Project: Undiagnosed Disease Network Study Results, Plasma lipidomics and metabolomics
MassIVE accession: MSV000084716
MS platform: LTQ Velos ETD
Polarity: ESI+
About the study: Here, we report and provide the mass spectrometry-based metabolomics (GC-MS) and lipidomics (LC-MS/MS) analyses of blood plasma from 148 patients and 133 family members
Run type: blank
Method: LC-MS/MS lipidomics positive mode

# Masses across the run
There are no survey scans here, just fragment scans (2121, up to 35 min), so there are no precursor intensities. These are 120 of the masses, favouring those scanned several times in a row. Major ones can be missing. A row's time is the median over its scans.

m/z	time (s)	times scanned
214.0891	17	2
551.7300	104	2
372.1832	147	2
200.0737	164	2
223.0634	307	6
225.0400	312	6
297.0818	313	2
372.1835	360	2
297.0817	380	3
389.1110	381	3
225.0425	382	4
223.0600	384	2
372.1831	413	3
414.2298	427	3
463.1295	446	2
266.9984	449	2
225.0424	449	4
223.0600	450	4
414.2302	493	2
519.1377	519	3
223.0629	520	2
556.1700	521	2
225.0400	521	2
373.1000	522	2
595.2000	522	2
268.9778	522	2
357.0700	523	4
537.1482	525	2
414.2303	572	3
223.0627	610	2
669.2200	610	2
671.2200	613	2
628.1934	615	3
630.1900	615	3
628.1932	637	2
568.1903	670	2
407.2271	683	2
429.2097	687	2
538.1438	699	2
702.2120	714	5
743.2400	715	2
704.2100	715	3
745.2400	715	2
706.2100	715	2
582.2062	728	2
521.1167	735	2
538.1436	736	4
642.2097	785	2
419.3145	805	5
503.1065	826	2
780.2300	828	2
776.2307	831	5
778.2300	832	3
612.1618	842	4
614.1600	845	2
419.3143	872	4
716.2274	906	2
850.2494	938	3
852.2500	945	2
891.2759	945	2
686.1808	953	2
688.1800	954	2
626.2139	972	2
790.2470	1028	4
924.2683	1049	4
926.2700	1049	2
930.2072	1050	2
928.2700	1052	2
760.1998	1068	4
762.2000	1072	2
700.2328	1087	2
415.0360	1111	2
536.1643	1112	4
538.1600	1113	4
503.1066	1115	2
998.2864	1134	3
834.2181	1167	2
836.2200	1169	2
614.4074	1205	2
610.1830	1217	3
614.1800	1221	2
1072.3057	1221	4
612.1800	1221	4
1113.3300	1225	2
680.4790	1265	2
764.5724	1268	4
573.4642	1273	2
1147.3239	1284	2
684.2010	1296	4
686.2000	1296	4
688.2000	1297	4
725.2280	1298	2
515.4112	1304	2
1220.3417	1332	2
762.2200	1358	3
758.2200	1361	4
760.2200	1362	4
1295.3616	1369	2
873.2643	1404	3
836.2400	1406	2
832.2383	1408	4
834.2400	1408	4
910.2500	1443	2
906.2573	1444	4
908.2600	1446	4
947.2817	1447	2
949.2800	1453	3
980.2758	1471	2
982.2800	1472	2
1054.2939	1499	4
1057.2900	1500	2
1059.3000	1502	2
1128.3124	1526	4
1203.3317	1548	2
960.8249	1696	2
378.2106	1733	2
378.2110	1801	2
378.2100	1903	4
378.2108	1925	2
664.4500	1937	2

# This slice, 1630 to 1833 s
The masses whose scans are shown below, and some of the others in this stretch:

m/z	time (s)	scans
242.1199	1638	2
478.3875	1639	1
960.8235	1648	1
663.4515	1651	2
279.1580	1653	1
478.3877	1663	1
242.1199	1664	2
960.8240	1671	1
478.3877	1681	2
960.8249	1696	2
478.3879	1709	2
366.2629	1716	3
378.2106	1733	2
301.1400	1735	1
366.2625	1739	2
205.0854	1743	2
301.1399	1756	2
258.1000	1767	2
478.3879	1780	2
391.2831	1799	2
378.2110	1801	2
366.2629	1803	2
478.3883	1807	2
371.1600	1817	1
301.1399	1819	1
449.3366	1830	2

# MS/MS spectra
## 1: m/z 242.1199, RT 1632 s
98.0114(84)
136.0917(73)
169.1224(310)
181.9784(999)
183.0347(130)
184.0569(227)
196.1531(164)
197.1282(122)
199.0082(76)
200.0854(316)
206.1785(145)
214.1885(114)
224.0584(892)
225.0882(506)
Tentative composition C12H20NO2S+. Some main peaks are unassigned, so the spectrum may be mixed.

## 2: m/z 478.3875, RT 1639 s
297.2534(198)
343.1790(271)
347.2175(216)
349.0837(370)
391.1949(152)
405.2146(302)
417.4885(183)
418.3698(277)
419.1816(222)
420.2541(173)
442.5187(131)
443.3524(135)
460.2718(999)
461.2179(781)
Tentative composition C29H52NO4+. This scan alone may not settle the call. Some main peaks are unassigned, so the spectrum may be mixed.

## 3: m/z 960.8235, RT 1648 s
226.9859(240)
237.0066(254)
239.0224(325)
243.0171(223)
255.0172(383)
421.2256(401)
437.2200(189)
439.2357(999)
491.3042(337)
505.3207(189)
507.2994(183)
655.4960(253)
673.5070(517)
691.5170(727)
Unknown.

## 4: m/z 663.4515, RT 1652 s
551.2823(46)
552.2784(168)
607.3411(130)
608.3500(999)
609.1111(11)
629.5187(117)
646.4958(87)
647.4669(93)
Composition C42H64O4P+; not identified further. This scan alone may not settle the call. Some main peaks are unassigned, so the spectrum may be mixed.

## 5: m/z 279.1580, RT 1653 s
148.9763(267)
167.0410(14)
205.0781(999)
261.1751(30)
Tentative composition C16H23O4+. This scan alone may not settle the call. Some main peaks are unassigned, so the spectrum may be mixed.

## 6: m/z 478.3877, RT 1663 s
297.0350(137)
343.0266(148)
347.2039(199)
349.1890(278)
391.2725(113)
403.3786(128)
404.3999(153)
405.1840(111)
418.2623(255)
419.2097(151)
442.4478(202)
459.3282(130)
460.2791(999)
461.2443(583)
Tentative composition C29H52NO4+. This scan alone may not settle the call. Some main peaks are unassigned, so the spectrum may be mixed.

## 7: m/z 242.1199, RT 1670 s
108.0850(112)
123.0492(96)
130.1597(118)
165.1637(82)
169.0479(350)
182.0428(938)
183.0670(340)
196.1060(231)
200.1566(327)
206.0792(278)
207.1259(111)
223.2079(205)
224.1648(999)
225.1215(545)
No annotation.

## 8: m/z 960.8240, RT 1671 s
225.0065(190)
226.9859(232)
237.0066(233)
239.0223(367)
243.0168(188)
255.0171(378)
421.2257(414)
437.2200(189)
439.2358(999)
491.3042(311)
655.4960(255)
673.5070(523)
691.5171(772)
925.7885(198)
Neutral losses: H2O + NH3 to 925.7885.

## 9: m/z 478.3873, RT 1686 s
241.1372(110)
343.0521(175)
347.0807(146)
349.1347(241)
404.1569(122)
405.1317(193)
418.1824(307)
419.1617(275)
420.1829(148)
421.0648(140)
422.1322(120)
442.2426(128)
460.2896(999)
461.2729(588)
Tentative composition C29H52NO4+. This scan alone may not settle the call. Some main peaks are unassigned, so the spectrum may be mixed.

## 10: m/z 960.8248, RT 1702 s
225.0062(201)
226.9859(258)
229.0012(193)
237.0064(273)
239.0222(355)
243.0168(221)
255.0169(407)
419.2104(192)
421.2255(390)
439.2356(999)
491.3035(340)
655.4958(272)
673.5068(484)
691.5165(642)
Unknown.

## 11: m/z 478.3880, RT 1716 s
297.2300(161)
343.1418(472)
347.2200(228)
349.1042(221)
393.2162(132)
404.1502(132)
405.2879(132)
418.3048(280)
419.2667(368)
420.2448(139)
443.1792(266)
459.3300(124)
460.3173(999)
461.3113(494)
Tentative composition C29H52NO4+. Some main peaks are unassigned, so the spectrum may be mixed.

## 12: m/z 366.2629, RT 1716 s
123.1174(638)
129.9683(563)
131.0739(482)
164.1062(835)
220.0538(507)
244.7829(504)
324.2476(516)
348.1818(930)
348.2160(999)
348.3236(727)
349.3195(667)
Tentative composition C21H36NO4+. This scan alone may not settle the call.

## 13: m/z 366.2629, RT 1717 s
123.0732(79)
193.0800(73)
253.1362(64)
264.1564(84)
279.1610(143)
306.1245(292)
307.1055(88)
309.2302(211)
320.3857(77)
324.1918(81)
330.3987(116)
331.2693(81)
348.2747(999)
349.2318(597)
Tentative composition C21H36NO4+. This scan alone may not settle the call. Some main peaks are unassigned, so the spectrum may be mixed.

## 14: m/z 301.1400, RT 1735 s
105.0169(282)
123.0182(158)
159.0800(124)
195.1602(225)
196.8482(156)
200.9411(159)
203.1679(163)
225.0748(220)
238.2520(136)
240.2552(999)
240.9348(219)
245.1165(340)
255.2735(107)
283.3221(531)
Composition C16H22NaO4+; not identified further. This scan alone may not settle the call.

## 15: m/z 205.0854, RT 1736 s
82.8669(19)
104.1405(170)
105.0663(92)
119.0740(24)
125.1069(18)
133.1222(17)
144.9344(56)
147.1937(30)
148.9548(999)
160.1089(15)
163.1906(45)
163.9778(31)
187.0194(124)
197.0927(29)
Composition C12H13O3+; not identified further. This scan alone may not settle the call. Some main peaks are unassigned, so the spectrum may be mixed.

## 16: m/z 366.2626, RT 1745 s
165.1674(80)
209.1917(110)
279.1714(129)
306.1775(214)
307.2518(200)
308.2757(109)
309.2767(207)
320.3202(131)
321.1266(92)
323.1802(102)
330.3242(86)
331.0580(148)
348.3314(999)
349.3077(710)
Tentative composition C21H36NO4+. Some main peaks are unassigned, so the spectrum may be mixed.

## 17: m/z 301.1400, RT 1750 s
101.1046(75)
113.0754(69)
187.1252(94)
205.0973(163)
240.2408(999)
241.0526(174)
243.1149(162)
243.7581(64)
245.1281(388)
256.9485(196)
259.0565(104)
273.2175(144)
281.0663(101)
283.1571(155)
Tentative composition C16H22NaO4+. This scan alone may not settle the call.

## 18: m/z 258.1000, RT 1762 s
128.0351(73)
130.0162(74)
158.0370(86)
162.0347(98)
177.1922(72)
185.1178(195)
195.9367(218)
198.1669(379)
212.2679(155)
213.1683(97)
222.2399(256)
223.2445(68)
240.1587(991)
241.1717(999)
Unassigned.

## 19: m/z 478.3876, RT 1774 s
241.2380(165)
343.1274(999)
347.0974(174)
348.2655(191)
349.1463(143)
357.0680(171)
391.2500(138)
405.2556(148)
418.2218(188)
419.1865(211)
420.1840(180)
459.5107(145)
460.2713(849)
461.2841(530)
Tentative composition C29H52NO4+. This scan alone may not settle the call. Some main peaks are unassigned, so the spectrum may be mixed.

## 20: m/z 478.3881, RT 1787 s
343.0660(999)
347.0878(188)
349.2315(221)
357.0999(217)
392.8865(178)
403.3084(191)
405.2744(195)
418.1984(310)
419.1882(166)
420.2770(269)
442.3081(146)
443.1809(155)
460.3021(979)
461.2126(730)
Tentative composition C29H52NO4+. This scan alone may not settle the call. Some main peaks are unassigned, so the spectrum may be mixed.

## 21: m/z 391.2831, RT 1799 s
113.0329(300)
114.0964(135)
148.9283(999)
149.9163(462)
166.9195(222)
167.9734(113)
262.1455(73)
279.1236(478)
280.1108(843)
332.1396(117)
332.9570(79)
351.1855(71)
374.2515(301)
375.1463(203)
Tentative composition C24H39O4+. This scan alone may not settle the call. Some main peaks are unassigned, so the spectrum may be mixed.

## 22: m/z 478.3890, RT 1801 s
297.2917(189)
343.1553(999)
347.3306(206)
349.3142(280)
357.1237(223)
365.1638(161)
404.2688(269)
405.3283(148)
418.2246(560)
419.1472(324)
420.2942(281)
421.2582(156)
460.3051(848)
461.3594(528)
Tentative composition C29H52NO4+. This scan alone may not settle the call. Some main peaks are unassigned, so the spectrum may be mixed.

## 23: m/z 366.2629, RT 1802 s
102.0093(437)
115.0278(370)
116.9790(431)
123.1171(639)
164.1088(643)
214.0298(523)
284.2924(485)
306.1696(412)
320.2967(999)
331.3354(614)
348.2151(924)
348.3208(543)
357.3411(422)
Tentative composition C21H36NO4+. This scan alone may not settle the call.

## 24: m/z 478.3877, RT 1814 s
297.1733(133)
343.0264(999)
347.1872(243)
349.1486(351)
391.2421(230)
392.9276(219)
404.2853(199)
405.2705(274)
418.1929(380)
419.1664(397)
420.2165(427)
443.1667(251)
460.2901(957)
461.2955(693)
Tentative composition C29H52NO4+. This scan alone may not settle the call. Some main peaks are unassigned, so the spectrum may be mixed.

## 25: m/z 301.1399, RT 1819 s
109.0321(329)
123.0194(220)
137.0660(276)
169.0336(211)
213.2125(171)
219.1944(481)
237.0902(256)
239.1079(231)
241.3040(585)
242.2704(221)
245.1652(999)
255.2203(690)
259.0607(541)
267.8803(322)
Tentative composition C16H22NaO4+. This scan alone may not settle the call.

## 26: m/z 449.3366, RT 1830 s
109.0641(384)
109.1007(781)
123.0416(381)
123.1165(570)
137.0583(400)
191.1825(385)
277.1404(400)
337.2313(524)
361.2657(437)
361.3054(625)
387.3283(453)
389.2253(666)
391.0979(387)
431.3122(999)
Tentative composition C26H45N2O4+. This scan alone may not settle the call.

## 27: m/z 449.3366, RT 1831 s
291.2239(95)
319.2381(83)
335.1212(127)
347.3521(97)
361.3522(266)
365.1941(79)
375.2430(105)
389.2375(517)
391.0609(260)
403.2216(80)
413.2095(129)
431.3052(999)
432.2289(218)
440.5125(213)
Tentative composition C26H45N2O4+. This scan alone may not settle the call.

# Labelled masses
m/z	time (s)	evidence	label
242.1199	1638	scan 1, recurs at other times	tentatively C12H20NO2S+ (the spectrum may be mixed) (perhaps background, or a peak's tail)
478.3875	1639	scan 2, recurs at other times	tentatively C29H52NO4+ (the spectrum may be mixed) (perhaps background, or a peak's tail)
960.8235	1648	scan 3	unlabelled
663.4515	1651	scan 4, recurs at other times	probably C42H64O4P+ (the spectrum may be mixed) (perhaps background, or a peak's tail)
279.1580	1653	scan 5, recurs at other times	tentatively C16H23O4+ (the spectrum may be mixed) (perhaps background, or a peak's tail)
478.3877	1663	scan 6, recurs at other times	tentatively C29H52NO4+ (the spectrum may be mixed) (perhaps background, or a peak's tail)
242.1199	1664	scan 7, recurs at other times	unlabelled (perhaps background, or a peak's tail)
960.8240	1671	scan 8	unlabelled
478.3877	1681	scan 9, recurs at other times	tentatively C29H52NO4+ (the spectrum may be mixed) (perhaps background, or a peak's tail)
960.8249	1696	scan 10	unlabelled
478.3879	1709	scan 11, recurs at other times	tentatively C29H52NO4+ (the spectrum may be mixed) (perhaps background, or a peak's tail)
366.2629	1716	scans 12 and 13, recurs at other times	tentatively C21H36NO4+ (perhaps background, or a peak's tail)
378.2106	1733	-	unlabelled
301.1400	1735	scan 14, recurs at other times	probably C16H22NaO4+ (perhaps background, or a peak's tail)
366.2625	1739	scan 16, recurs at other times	tentatively C21H36NO4+ (the spectrum may be mixed) (perhaps background, or a peak's tail)
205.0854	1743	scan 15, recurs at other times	probably C12H13O3+ (the spectrum may be mixed) (perhaps background, or a peak's tail)
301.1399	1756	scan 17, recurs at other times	tentatively C16H22NaO4+ (perhaps background, or a peak's tail)
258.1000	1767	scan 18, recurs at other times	unlabelled (perhaps background, or a peak's tail)
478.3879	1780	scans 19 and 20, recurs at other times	tentatively C29H52NO4+ (the spectrum may be mixed) (perhaps background, or a peak's tail)
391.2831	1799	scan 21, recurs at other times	tentatively C24H39O4+ (the spectrum may be mixed) (perhaps background, or a peak's tail)
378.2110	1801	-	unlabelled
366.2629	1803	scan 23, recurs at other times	tentatively C21H36NO4+ (perhaps background, or a peak's tail)
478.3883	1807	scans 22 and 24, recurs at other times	tentatively C29H52NO4+ (the spectrum may be mixed) (perhaps background, or a peak's tail)
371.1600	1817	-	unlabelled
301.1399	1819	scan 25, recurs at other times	tentatively C16H22NaO4+ (perhaps background, or a peak's tail)
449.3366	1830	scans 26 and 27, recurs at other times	tentatively C26H45N2O4+ (perhaps background, or a peak's tail)